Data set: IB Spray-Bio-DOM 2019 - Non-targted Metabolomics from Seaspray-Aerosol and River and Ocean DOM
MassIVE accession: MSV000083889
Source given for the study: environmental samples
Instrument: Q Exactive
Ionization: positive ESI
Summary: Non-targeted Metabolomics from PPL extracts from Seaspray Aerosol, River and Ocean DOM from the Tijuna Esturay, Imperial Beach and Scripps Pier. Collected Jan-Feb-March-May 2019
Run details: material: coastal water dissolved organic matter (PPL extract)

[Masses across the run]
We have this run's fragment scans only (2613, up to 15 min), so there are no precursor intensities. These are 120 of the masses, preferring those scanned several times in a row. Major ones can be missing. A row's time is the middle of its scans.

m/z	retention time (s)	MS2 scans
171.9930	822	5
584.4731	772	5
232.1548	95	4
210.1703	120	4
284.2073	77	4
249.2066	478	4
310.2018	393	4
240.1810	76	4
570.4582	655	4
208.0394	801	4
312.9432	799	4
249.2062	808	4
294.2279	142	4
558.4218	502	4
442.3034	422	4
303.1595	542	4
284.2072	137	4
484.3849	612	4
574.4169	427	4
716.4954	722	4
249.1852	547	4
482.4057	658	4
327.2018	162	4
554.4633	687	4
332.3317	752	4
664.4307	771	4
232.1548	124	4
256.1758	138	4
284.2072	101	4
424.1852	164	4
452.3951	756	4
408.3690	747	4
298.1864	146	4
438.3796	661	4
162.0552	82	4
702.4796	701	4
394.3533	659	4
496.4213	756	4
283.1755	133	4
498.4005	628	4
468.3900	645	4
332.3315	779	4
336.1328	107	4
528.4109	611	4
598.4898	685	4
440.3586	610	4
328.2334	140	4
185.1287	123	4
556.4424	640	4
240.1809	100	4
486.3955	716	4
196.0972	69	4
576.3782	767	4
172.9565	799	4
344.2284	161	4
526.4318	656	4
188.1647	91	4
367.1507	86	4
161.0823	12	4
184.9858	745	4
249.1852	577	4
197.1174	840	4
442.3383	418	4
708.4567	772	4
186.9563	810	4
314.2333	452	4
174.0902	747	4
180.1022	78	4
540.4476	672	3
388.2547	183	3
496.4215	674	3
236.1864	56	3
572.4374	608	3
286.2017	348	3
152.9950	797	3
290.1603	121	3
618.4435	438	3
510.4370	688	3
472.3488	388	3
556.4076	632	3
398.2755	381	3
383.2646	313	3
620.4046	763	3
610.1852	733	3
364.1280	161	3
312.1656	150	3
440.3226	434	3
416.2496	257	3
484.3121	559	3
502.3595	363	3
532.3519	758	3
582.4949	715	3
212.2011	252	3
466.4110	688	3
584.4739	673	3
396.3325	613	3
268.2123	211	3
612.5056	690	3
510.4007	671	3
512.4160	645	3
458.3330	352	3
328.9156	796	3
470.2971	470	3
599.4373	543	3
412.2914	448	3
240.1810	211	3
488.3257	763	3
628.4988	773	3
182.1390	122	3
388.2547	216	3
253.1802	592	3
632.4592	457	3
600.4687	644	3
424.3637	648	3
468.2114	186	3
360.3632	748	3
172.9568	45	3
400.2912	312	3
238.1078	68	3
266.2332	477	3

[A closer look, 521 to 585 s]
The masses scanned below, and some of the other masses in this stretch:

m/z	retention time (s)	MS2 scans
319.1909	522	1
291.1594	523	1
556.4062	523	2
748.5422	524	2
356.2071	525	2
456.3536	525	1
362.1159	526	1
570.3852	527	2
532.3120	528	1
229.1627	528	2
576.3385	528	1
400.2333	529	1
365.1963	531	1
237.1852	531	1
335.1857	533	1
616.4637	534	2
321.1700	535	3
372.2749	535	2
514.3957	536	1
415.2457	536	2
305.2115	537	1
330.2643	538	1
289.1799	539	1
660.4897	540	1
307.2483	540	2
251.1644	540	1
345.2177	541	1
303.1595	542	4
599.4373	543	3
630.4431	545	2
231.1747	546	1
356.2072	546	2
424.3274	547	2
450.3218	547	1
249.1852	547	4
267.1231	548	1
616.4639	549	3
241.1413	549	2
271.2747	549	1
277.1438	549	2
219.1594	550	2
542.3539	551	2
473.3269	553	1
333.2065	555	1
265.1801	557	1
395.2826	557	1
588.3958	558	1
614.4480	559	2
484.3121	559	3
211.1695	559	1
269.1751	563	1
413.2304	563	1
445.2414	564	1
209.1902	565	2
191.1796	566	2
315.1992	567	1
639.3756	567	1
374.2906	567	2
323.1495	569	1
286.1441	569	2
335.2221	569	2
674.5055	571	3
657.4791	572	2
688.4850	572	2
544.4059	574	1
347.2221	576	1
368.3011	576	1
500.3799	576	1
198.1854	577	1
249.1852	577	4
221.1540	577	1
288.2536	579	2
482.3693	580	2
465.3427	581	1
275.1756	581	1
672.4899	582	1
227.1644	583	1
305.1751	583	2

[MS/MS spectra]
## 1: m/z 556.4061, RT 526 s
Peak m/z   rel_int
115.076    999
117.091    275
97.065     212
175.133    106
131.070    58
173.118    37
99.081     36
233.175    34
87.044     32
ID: C27H58NO10+; most likely C27H54O10 as [M+NH4]+. No structure assigned.
Peak formulas, by exact mass:
- 175.133: C9H19O3+
- 131.070: C6H11O3+
- 117.091: C6H13O2+
- 115.076: C6H11O2+
- 97.065: C6H9O+

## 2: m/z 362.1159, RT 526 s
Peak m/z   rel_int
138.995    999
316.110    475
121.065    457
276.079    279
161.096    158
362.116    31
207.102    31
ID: [M+H]+ of bezafibrate (C19H20ClNO4); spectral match. CC(C)(Oc1ccc(CCNC(=O)c2ccc(Cl)cc2)cc1)C(=O)O. (Benzene and substituted derivatives).
Peak formulas, by exact mass:
- 362.116: C19H21ClNO4+ precursor
- 316.110: C18H19ClNO2+ loss of CH2O2
- 276.079: C15H15ClNO2+ from *Oc1ccc(CCNC(=O)c2ccc(Cl)cc2)cc1
- 207.102: C12H15O3+ from *CCc1ccc(OC(C)(C)C(=O)O)cc1
- 161.096: C11H13O+
- 138.995: C7H4ClO+ from *C(=O)c1ccc(Cl)cc1
- 121.065: C8H9O+

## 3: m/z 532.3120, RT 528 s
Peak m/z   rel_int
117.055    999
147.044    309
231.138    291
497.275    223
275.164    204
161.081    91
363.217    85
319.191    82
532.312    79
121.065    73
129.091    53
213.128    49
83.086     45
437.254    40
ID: C26H46NO10+; most likely C26H42O10 as [M+NH4]+. No structure assigned.
Peak formulas, by exact mass:
- 532.312: C26H46NO10+ precursor
- 497.275: C26H41O9+ loss of H2O + NH3
- 275.164: C17H23O3+
- 231.138: C15H19O2+
- 213.128: C15H17O+
- 161.081: C7H13O4+
- 147.044: C9H7O2+
- 129.091: C7H13O2+
- 121.065: C8H9O+
- 117.055: C5H9O3+
- 83.086: C6H11+

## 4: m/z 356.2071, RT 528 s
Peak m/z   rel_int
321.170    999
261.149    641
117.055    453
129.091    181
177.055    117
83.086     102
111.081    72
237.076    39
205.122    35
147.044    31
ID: C18H30NO6+; most likely C18H26O6 as [M+NH4]+. No structure assigned.
Peak formulas, by exact mass:
- 321.170: C18H25O5+ loss of H2O + NH3
- 261.149: C16H21O3+
- 177.055: C10H9O3+
- 129.091: C7H13O2+
- 117.055: C5H9O3+
- 111.081: C7H11O+
- 83.086: C6H11+

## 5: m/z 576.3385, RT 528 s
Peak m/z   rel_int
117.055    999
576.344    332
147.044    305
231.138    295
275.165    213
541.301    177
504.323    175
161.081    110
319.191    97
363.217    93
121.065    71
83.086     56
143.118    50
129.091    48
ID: C28H50NO11+; most likely C28H46O11 as [M+NH4]+. No structure assigned.
Peak formulas, by exact mass:
- 576.344: C28H50NO11+ precursor
- 541.301: C28H45O10+ loss of H2O + NH3
- 275.165: C17H23O3+
- 231.138: C15H19O2+
- 161.081: C7H13O4+
- 147.044: C9H7O2+
- 129.091: C7H13O2+
- 121.065: C8H9O+
- 117.055: C5H9O3+
- 83.086: C6H11+

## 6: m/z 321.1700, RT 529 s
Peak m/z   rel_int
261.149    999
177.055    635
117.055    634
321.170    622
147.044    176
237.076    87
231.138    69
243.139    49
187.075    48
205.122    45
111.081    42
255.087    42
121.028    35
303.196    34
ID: The ion is C18H25O5+.
Peak formulas, by exact mass:
- 321.170: C18H25O5+ precursor
- 261.149: C16H21O3+ loss of C2H4O2
- 243.139: C16H19O2+ loss of C2H6O3
- 237.076: C12H13O5+ loss of C6H12
- 231.138: C15H19O2+ loss of C3H6O3
- 205.122: C13H17O2+
- 187.075: C12H11O2+
- 177.055: C10H9O3+
- 147.044: C9H7O2+
- 117.055: C5H9O3+
- 111.081: C7H11O+

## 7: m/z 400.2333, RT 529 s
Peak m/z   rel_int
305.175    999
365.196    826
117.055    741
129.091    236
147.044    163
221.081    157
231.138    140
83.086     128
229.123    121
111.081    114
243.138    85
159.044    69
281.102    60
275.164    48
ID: C20H34NO7+; most likely C20H30O7 as [M+NH4]+. No structure assigned.
Peak formulas, by exact mass:
- 365.196: C20H29O6+ loss of H2O + NH3
- 305.175: C18H25O4+
- 275.164: C17H23O3+
- 159.044: C10H7O2+
- 147.044: C9H7O2+
- 129.091: C7H13O2+
- 117.055: C5H9O3+
- 111.081: C7H11O+
- 83.086: C6H11+

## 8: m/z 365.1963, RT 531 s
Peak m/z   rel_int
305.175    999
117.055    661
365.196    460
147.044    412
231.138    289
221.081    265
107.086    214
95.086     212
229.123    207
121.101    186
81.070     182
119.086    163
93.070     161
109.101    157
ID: Elutes with scan 7, and together they fit one molecule, C20H30O7, as [M+NH4]+ there and [M+H-H2O]+ here. So this ion is probably C20H29O6+.
Peak formulas, by exact mass:
- 365.196: C20H29O6+ precursor
- 305.175: C18H25O4+ loss of C2H4O2
- 231.138: C15H19O2+
- 229.123: C15H17O2+
- 221.081: C12H13O4+
- 147.044: C9H7O2+
- 121.101: C9H13+
- 119.086: C9H11+
- 117.055: C5H9O3+
- 109.101: C8H13+
- 107.086: C8H11+
- 95.086: C7H11+
- 93.070: C7H9+
- 81.070: C6H9+

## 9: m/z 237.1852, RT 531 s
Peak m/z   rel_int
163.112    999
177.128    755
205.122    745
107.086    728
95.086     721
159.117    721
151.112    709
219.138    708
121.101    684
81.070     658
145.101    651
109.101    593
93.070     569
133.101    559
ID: C15H25O2+; most likely C15H24O2 as [M+H]+. No structure assigned.
Peak formulas, by exact mass:
- 177.128: C12H17O+ loss of C3H8O
- 163.112: C11H15O+ loss of C4H10O
- 159.117: C12H15+
- 151.112: C10H15O+ loss of C5H10O
- 121.101: C9H13+
- 109.101: C8H13+
- 107.086: C8H11+
- 95.086: C7H11+
- 93.070: C7H9+
- 81.070: C6H9+

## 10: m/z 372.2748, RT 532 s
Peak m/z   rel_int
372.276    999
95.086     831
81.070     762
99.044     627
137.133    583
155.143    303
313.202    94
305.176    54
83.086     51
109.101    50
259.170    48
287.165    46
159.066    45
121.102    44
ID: The ion is C20H38NO5+.
Peak formulas, by exact mass:
- 372.276: C20H38NO5+ precursor
- 313.202: C17H29O5+ loss of C3H9N
- 259.170: C17H23O2+
- 159.066: C7H11O4+
- 155.143: C10H19O+
- 137.133: C10H17+
- 121.102: C9H13+
- 109.101: C8H13+
- 99.044: C5H7O2+
- 95.086: C7H11+
- 83.086: C6H11+
- 81.070: C6H9+

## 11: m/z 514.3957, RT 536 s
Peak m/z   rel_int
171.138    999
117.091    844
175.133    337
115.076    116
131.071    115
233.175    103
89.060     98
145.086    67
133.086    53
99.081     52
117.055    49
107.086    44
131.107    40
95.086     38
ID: C25H56NO9+; most likely C25H52O9 as [M+NH4]+. No structure assigned. Likely class: Organooxygen compounds.
Peak formulas, by exact mass:
- 233.175: C12H25O4+
- 175.133: C9H19O3+
- 171.138: C10H19O2+
- 145.086: C7H13O3+
- 131.107: C7H15O2+
- 131.071: C6H11O3+
- 117.091: C6H13O2+
- 117.055: C5H9O3+
- 115.076: C6H11O2+
- 107.086: C8H11+
- 99.081: C6H11O+
- 89.060: C4H9O2+

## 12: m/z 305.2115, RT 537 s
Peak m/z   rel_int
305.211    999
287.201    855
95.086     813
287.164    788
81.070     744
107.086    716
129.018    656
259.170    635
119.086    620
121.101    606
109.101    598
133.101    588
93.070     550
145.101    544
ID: The ion is C19H29O3+.
Peak formulas, by exact mass:
- 305.211: C19H29O3+ precursor
- 287.201: C19H27O2+ loss of H2O
- 259.170: C17H23O2+ loss of C2H6O
- 145.101: C11H13+
- 121.101: C9H13+
- 119.086: C9H11+
- 109.101: C8H13+
- 107.086: C8H11+
- 95.086: C7H11+
- 93.070: C7H9+
- 81.070: C6H9+

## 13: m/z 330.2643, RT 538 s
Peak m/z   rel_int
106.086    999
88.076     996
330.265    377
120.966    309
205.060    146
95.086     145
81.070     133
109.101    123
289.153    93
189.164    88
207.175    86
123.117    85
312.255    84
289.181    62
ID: The ion is C18H36NO4+.
Peak formulas, by exact mass:
- 330.265: C18H36NO4+ precursor
- 123.117: C9H15+
- 109.101: C8H13+
- 106.086: C4H12NO2+
- 95.086: C7H11+
- 88.076: C4H10NO+
- 81.070: C6H9+

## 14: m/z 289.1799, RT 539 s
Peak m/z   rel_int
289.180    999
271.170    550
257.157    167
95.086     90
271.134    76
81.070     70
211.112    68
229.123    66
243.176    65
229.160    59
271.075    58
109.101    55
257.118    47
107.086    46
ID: The ion is C18H25O3+.
Peak formulas, by exact mass:
- 289.180: C18H25O3+ precursor
- 271.170: C18H23O2+ loss of H2O
- 229.160: C16H21O+ loss of C2H4O2
- 229.123: C15H17O2+ loss of C3H8O
- 211.112: C15H15O+
- 109.101: C8H13+
- 107.086: C8H11+
- 95.086: C7H11+
- 81.070: C6H9+

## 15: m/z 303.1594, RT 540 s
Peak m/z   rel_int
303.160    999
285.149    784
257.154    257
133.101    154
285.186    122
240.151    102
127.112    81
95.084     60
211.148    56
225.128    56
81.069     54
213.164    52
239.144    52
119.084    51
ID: The ion is C18H23O4+.
Peak formulas, by exact mass:
- 303.160: C18H23O4+ precursor
- 285.149: C18H21O3+ loss of H2O
- 257.154: C17H21O2+ loss of CH2O2
- 240.151: C17H20O+•
- 239.144: C17H19O+ loss of CH2O2 + H2O
- 225.128: C16H17O+ loss of C2H6O3
- 213.164: C16H21+ loss of C2H2O4
- 211.148: C16H19+ loss of C2H4O4
- 127.112: C8H15O+

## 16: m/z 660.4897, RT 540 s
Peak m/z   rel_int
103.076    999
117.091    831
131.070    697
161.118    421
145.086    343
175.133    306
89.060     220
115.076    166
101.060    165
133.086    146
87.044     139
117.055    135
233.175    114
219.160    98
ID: C32H70NO12+; most likely C32H66O12 as [M+NH4]+. No structure assigned.
Peak formulas, by exact mass:
- 233.175: C12H25O4+
- 219.160: C11H23O4+
- 175.133: C9H19O3+
- 161.118: C8H17O3+
- 145.086: C7H13O3+
- 131.070: C6H11O3+
- 117.091: C6H13O2+
- 117.055: C5H9O3+
- 115.076: C6H11O2+
- 103.076: C5H11O2+
- 101.060: C5H9O2+
- 89.060: C4H9O2+
- 87.044: C4H7O2+

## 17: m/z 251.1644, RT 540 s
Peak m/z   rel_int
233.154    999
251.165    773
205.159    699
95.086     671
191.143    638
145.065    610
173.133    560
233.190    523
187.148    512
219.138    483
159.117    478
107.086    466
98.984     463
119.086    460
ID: C15H23O3+; most likely C15H22O3 as [M+H]+. No structure assigned.
Peak formulas, by exact mass:
- 251.165: C15H23O3+ precursor
- 233.154: C15H21O2+ loss of H2O
- 219.138: C14H19O2+ loss of CH4O
- 205.159: C14H21O+ loss of CH2O2
- 191.143: C13H19O+ loss of C2H4O2
- 187.148: C14H19+ loss of CH2O2 + H2O
- 173.133: C13H17+ loss of C2H6O3
- 159.117: C12H15+ loss of C3H8O3
- 119.086: C9H11+
- 107.086: C8H11+
- 95.086: C7H11+

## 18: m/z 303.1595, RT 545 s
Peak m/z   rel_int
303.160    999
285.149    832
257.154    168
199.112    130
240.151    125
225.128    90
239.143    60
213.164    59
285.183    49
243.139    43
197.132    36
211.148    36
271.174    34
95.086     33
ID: The ion is C18H23O4+.
Peak formulas, by exact mass:
- 303.160: C18H23O4+ precursor
- 285.149: C18H21O3+ loss of H2O
- 257.154: C17H21O2+ loss of CH2O2
- 243.139: C16H19O2+ loss of C2H4O2
- 240.151: C17H20O+•
- 239.143: C17H19O+ loss of CH2O2 + H2O
- 225.128: C16H17O+ loss of C2H6O3
- 213.164: C16H21+ loss of C2H2O4
- 211.148: C16H19+ loss of C2H4O4
- 199.112: C14H15O+
- 197.132: C15H17+

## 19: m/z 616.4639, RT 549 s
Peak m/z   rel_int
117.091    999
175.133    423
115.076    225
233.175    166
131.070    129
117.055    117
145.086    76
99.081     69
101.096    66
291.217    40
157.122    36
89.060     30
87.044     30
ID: [M+NH4]+ of C30H62O11: PPG (10), CC(O)COC(C)COC(C)COC(C)COC(C)COC(C)COC(C)COC(C)COC(C)COC(C)CO, or an isomer much like it. Likely class: Organooxygen compounds.
Peak formulas, by exact mass:
- 291.217: C15H31O5+
- 233.175: C12H25O4+
- 175.133: C9H19O3+
- 145.086: C7H13O3+
- 131.070: C6H11O3+
- 117.091: C6H13O2+
- 117.055: C5H9O3+
- 115.076: C6H11O2+
- 101.096: C6H13O+
- 99.081: C6H11O+
Candidates for C30H62O11 [M+NH4]+, with the chance of each:
- PPG (10), CC(O)COC(C)COC(C)COC(C)COC(C)COC(C)COC(C)COC(C)COC(C)COC(C)CO: 0.47
- CC(O)COC(C)COC(C)COC(C)COC(C)COCC(C)OCC(C)OCC(C)OCC(C)OCC(C)O: 0.10
- none of these: 0.43

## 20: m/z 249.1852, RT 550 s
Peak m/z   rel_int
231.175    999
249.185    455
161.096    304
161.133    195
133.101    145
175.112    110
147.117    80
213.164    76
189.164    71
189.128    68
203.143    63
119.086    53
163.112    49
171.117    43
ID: The ion is C16H25O2+.
Peak formulas, by exact mass:
- 249.185: C16H25O2+ precursor
- 231.175: C16H23O+ loss of H2O
- 213.164: C16H21+ loss of 2 H2O
- 203.143: C14H19O+ loss of C2H6O
- 189.164: C14H21+ loss of C2H4O2
- 189.128: C13H17O+ loss of C3H8O
- 175.112: C12H15O+ loss of C4H10O
- 171.117: C13H15+
- 163.112: C11H15O+ loss of C5H10O
- 161.133: C12H17+ loss of C4H8O2
- 161.096: C11H13O+ loss of C5H12O
- 147.117: C11H15+
- 119.086: C9H11+

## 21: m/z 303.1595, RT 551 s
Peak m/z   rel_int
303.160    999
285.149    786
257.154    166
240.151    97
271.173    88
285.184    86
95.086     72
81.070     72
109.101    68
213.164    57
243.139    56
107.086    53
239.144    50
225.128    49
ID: The ion is C18H23O4+.
Peak formulas, by exact mass:
- 303.160: C18H23O4+ precursor
- 285.149: C18H21O3+ loss of H2O
- 257.154: C17H21O2+ loss of CH2O2
- 243.139: C16H19O2+ loss of C2H4O2
- 240.151: C17H20O+•
- 239.144: C17H19O+ loss of CH2O2 + H2O
- 225.128: C16H17O+ loss of C2H6O3
- 213.164: C16H21+ loss of C2H2O4
- 109.101: C8H13+
- 107.086: C8H11+
- 95.086: C7H11+
- 81.070: C6H9+

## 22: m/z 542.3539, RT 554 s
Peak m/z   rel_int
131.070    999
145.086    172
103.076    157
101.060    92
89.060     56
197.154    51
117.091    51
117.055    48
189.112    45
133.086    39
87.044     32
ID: C25H52NO11+; most likely C25H48O11 as [M+NH4]+. No structure assigned.
Peak formulas, by exact mass:
- 197.154: C12H21O2+
- 189.112: C9H17O4+
- 145.086: C7H13O3+
- 131.070: C6H11O3+
- 117.091: C6H13O2+
- 117.055: C5H9O3+
- 103.076: C5H11O2+
- 101.060: C5H9O2+
- 89.060: C4H9O2+

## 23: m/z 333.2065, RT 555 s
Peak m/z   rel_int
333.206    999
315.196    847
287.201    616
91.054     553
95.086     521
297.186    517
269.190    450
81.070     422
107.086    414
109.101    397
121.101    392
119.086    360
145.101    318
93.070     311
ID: The ion is C20H29O4+.
Peak formulas, by exact mass:
- 333.206: C20H29O4+ precursor
- 315.196: C20H27O3+ loss of H2O
- 297.186: C20H25O2+ loss of 2 H2O
- 287.201: C19H27O2+ loss of CH2O2
- 269.190: C19H25O+ loss of CH2O2 + H2O
- 145.101: C11H13+
- 121.101: C9H13+
- 119.086: C9H11+
- 109.101: C8H13+
- 107.086: C8H11+
- 95.086: C7H11+
- 93.070: C7H9+
- 91.054: C7H7+
- 81.070: C6H9+

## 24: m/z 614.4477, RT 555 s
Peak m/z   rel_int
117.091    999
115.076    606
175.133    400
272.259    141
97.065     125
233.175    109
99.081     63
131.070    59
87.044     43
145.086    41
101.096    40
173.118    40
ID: C30H64NO11+; most likely C30H60O11 as [M+NH4]+. No structure assigned. Likely class: Organooxygen compounds.
Peak formulas, by exact mass:
- 272.259: C16H34NO2+
- 233.175: C12H25O4+
- 175.133: C9H19O3+
- 145.086: C7H13O3+
- 131.070: C6H11O3+
- 117.091: C6H13O2+
- 115.076: C6H11O2+
- 99.081: C6H11O+
- 97.065: C6H9O+
- 87.044: C4H7O2+
Candidates for C30H60O11 [M+NH4]+, with the chance of each:
- CC(O)COC(C)COC(C)COC(C)COC(C)COC(C)COC(C)COC(C)COC(C)COCC1CO1 (in silico): 0.14
- CC(CO)OCC(C)OCC(C)OCC(C)OCC(C)OCC(C)OCC(C)OCC(C)OCC(C)OCC1CO1 (in silico): 0.03
- none of these: 0.83

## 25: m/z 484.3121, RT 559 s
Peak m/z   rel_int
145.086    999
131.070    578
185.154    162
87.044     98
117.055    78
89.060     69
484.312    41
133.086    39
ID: C22H46NO10+; most likely C22H42O10 as [M+NH4]+. No structure assigned.
Peak formulas, by exact mass:
- 484.312: C22H46NO10+ precursor
- 185.154: C11H21O2+
- 145.086: C7H13O3+
- 131.070: C6H11O3+
- 117.055: C5H9O3+
- 89.060: C4H9O2+
- 87.044: C4H7O2+
Candidates for C22H42O10 [M+NH4]+, with the chance of each:
- C=CCOCCOCCOCCOCCOCCOCCOCCOCCC(=O)OCC: 0.22
- CCOC(=O)CCOCCOCCOCCOCCOCCOCCOC1CCCCO1: 0.11
- CCOC(=O)CCOCCOCCOCCOCCOCCOCCC(=O)OC(C)(C)C: 0.07
- C=COCCOCCOCCOCCOCCOCCOCCOCCOCCOC=C: 0.05
- none of these: 0.55

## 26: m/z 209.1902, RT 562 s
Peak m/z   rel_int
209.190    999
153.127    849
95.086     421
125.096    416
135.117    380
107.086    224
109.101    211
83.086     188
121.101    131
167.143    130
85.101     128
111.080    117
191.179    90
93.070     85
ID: The ion is C14H25O+.
Peak formulas, by exact mass:
- 209.190: C14H25O+ precursor
- 191.179: C14H23+ loss of H2O
- 167.143: C11H19O+ loss of C3H6
- 153.127: C10H17O+ loss of C4H8
- 135.117: C10H15+ loss of C4H10O
- 125.096: C8H13O+ loss of C6H12
- 121.101: C9H13+ loss of C5H12O
- 111.080: C7H11O+ loss of C7H14
- 109.101: C8H13+
- 107.086: C8H11+
- 95.086: C7H11+
- 93.070: C7H9+
- 85.101: C6H13+
- 83.086: C6H11+

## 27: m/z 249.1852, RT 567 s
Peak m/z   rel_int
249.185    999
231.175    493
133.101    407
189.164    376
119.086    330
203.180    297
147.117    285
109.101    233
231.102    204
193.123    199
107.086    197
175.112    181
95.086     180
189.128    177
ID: The ion is C16H25O2+.
Peak formulas, by exact mass:
- 249.185: C16H25O2+ precursor
- 231.175: C16H23O+ loss of H2O
- 203.180: C15H23+ loss of CH2O2
- 193.123: C12H17O2+ loss of C4H8
- 189.164: C14H21+ loss of C2H4O2
- 189.128: C13H17O+ loss of C3H8O
- 175.112: C12H15O+ loss of C4H10O
- 147.117: C11H15+
- 119.086: C9H11+
- 109.101: C8H13+
- 107.086: C8H11+
- 95.086: C7H11+

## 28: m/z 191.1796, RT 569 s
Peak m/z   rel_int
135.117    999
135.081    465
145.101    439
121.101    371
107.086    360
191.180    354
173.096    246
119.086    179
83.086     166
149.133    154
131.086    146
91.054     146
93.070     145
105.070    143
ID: The ion is C14H23+.
Peak formulas, by exact mass:
- 191.180: C14H23+ precursor
- 149.133: C11H17+ loss of C3H6
- 135.117: C10H15+ loss of C4H8
- 121.101: C9H13+ loss of C5H10
- 119.086: C9H11+ loss of C5H12
- 107.086: C8H11+ loss of C6H12
- 105.070: C8H9+ loss of C6H14
- 93.070: C7H9+ loss of C7H14
- 91.054: C7H7+
- 83.086: C6H11+

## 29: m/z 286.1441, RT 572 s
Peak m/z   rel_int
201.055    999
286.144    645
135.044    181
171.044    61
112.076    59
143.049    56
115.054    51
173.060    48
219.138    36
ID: C17H19NO3, seen as [M+H]+. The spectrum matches Piperine, O=C(C=CC=Cc1ccc2c(c1)OCO2)N1CCCCC1 (MSI level 2). (Alkaloids and derivatives).
Peak formulas, by exact mass:
- 286.144: C17H20NO3+ precursor
- 201.055: C12H9O3+ from *C(=O)C=CC=Cc1ccc2c(c1)OCO2
- 173.060: C11H9O2+ from *C=CC=Cc1ccc2c(c1)OCO2
- 171.044: C11H7O2+
- 143.049: C10H7O+
- 135.044: C8H7O2+
- 115.054: C9H7+
- 112.076: C6H10NO+ from *C(=O)N1CCCCC1

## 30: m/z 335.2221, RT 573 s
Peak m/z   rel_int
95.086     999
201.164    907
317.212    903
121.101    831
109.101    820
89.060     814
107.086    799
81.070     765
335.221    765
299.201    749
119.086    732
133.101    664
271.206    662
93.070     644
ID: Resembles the [M+H-H2O]+ spectrum of 7-hydroxy-10-(hydroxymethyl)-4,8,11,15-tetramethylbicyclo[11.2.0]pentadeca-4,8,14-trien-6-one (CC1=CC(=O)C(O)C(C)=CC(CO)C(C)CC2C=C(C)C2CC1, m/z 301.2162); the precursor differs by +H2O2. That gives C20H31O4+. The formula is firmer than the structure.
Peak formulas, by exact mass:
- 335.221: C20H31O4+ precursor
- 317.212: C20H29O3+ loss of H2O
- 299.201: C20H27O2+ loss of 2 H2O
- 201.164: C15H21+
- 121.101: C9H13+
- 119.086: C9H11+
- 109.101: C8H13+
- 107.086: C8H11+
- 95.086: C7H11+
- 93.070: C7H9+
- 81.070: C6H9+

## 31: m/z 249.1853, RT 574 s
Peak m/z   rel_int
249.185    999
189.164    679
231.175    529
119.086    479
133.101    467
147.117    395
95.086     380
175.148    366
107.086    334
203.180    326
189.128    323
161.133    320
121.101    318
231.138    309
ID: The ion is C16H25O2+.
Peak formulas, by exact mass:
- 249.185: C16H25O2+ precursor
- 231.175: C16H23O+ loss of H2O
- 203.180: C15H23+ loss of CH2O2
- 189.164: C14H21+ loss of C2H4O2
- 189.128: C13H17O+ loss of C3H8O
- 175.148: C13H19+ loss of C3H6O2
- 161.133: C12H17+ loss of C4H8O2
- 147.117: C11H15+
- 121.101: C9H13+
- 119.086: C9H11+
- 107.086: C8H11+
- 95.086: C7H11+

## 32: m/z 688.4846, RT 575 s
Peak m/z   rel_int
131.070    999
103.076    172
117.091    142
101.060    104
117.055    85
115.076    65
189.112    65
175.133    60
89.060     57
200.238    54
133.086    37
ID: C33H70NO13+; most likely C33H66O13 as [M+NH4]+. No structure assigned.
Peak formulas, by exact mass:
- 200.238: C13H30N+
- 189.112: C9H17O4+
- 175.133: C9H19O3+
- 131.070: C6H11O3+
- 117.091: C6H13O2+
- 117.055: C5H9O3+
- 115.076: C6H11O2+
- 103.076: C5H11O2+
- 101.060: C5H9O2+
- 89.060: C4H9O2+
Candidates for C33H66O13 [M+NH4]+, with the chance of each:
- CC(O)COC(C)COC(C)COC(C)COC(C)COC(C)COC(C)COC(C)COC(C)COC(C)COC(C)C(=O)O (in silico): 0.12
- CC(O)COC(C)COC(C)COC(C)COC(C)COC(C)COC(C)COC(C)COC(C)COC(C)COCCC(=O)O: 0.06
- none of these: 0.82

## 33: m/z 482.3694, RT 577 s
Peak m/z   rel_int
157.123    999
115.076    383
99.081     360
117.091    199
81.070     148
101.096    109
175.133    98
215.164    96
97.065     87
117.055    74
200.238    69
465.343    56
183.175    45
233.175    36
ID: C24H52NO8+; most likely C24H48O8 as [M+NH4]+. No structure assigned.
Peak formulas, by exact mass:
- 465.343: C24H49O8+ loss of NH3
- 215.164: C12H23O3+
- 200.238: C13H30N+
- 183.175: C12H23O+
- 175.133: C9H19O3+
- 157.123: C9H17O2+
- 117.091: C6H13O2+
- 117.055: C5H9O3+
- 115.076: C6H11O2+
- 101.096: C6H13O+
- 99.081: C6H11O+
- 97.065: C6H9O+
- 81.070: C6H9+

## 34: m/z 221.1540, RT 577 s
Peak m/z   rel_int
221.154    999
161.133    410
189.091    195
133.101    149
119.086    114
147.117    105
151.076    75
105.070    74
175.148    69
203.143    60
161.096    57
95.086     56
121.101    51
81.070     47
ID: The ion is C14H21O2+.
Peak formulas, by exact mass:
- 221.154: C14H21O2+ precursor
- 203.143: C14H19O+ loss of H2O
- 175.148: C13H19+ loss of CH2O2
- 161.133: C12H17+ loss of C2H4O2
- 161.096: C11H13O+ loss of C3H8O
- 151.076: C9H11O2+ loss of C5H10
- 147.117: C11H15+ loss of C3H6O2
- 121.101: C9H13+
- 119.086: C9H11+
- 105.070: C8H9+
- 95.086: C7H11+
- 81.070: C6H9+

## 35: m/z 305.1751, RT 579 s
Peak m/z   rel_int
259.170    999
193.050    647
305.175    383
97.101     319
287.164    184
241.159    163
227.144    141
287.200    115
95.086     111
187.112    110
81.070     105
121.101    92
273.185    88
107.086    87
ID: The ion is C18H25O4+.
Peak formulas, by exact mass:
- 305.175: C18H25O4+ precursor
- 287.164: C18H23O3+ loss of H2O
- 259.170: C17H23O2+ loss of CH2O2
- 241.159: C17H21O+ loss of CH2O2 + H2O
- 227.144: C16H19O+ loss of C2H6O3
- 193.050: C10H9O4+
- 187.112: C13H15O+
- 121.101: C9H13+
- 107.086: C8H11+
- 97.101: C7H13+
- 95.086: C7H11+
- 81.070: C6H9+

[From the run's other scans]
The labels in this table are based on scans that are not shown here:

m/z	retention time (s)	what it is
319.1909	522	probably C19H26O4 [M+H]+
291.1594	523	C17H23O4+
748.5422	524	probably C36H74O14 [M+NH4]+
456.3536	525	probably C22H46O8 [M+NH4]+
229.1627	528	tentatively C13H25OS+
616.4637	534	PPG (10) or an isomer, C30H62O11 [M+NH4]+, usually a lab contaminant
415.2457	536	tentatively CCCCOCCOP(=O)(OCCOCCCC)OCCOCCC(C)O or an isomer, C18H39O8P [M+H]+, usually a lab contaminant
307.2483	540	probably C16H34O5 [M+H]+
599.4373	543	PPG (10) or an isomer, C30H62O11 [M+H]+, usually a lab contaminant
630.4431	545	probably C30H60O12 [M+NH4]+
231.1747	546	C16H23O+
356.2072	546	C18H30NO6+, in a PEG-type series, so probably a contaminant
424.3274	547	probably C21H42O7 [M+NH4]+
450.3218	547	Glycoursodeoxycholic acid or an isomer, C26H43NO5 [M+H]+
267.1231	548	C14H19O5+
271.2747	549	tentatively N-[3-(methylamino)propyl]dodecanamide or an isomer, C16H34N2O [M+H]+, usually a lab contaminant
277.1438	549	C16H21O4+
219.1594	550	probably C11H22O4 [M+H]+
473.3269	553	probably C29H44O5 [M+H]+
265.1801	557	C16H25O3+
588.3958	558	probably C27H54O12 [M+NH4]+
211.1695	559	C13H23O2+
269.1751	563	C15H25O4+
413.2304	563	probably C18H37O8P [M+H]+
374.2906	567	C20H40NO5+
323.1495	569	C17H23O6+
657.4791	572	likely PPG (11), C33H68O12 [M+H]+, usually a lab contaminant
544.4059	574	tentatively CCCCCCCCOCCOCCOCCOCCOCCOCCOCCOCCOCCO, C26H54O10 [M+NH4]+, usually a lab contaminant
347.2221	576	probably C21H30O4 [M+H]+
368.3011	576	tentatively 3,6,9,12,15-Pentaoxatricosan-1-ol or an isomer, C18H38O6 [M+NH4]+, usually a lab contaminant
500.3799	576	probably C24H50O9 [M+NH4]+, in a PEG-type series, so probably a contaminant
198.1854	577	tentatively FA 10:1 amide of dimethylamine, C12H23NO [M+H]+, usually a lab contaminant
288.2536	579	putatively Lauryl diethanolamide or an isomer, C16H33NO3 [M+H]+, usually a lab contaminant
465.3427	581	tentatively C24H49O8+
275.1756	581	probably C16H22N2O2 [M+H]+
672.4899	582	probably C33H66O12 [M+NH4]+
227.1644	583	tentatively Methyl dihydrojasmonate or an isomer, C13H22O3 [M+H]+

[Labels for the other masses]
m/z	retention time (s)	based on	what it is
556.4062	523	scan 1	probably C27H54O10 [M+NH4]+
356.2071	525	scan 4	probably C18H26O6 [M+NH4]+, in a PEG-type series, so probably a contaminant
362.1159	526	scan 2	putatively bezafibrate, C19H20ClNO4 [M+H]+
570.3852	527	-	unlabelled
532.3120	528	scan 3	probably C26H42O10 [M+NH4]+, in a PEG-type series, so probably a contaminant
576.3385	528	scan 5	probably C28H46O11 [M+NH4]+, in a PEG-type series, so probably a contaminant
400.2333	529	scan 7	probably C20H30O7 [M+NH4]+, in a PEG-type series, so probably a contaminant
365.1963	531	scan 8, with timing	probably [M+H-H2O]+ of the molecule that gives 400.2333 (C20H30O7), in a PEG-type series, so probably a contaminant
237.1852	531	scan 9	probably C15H24O2 [M+H]+
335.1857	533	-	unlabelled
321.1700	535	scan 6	C18H25O5+
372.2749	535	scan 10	C20H38NO5+
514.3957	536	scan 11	probably C25H52O9 [M+NH4]+
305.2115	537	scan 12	C19H29O3+
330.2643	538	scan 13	C18H36NO4+
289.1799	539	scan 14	C18H25O3+
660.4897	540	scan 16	probably C32H66O12 [M+NH4]+
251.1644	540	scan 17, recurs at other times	probably C15H22O3 [M+H]+ (perhaps background, or a peak's tail)
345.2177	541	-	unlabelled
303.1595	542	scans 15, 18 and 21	C18H23O4+
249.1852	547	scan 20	C16H25O2+
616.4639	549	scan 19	PPG (10) or an isomer, C30H62O11 [M+NH4]+, usually a lab contaminant
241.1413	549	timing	probably [M+Na]+ of the molecule that gives 219.1594 (C11H22O4)
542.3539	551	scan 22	probably C25H48O11 [M+NH4]+
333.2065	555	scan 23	C20H29O4+
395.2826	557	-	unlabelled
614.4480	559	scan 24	probably C30H60O11 [M+NH4]+
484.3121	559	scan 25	probably C22H42O10 [M+NH4]+
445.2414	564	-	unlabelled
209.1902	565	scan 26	C14H25O+
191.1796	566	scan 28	C14H23+
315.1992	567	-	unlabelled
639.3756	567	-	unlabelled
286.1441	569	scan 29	putatively Piperine, C17H19NO3 [M+H]+
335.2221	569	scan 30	C20H31O4+
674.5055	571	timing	probably [M+NH4]+ of the molecule that gives 657.4791 (likely PPG (11)), usually a lab contaminant
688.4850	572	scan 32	probably C33H66O13 [M+NH4]+, in a PEG-type series, so probably a contaminant
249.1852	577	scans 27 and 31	C16H25O2+
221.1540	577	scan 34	C14H21O2+
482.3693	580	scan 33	probably C24H48O8 [M+NH4]+
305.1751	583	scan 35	C18H25O4+

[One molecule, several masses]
- At 529 s, 2 masses probably come from one molecule, C20H30O7, in a PEG-type series, so probably a contaminant: 400.2333 [M+NH4]+ and 365.1963 [M+H-H2O]+.
- At 550 s, 2 masses probably come from one molecule, C11H22O4: 219.1594 [M+H]+ and 241.1413 [M+Na]+.
- At 572 s, 2 masses probably come from one molecule, likely PPG (11) (C33H68O12), usually a lab contaminant: 657.4791 [M+H]+ and 674.5055 [M+NH4]+.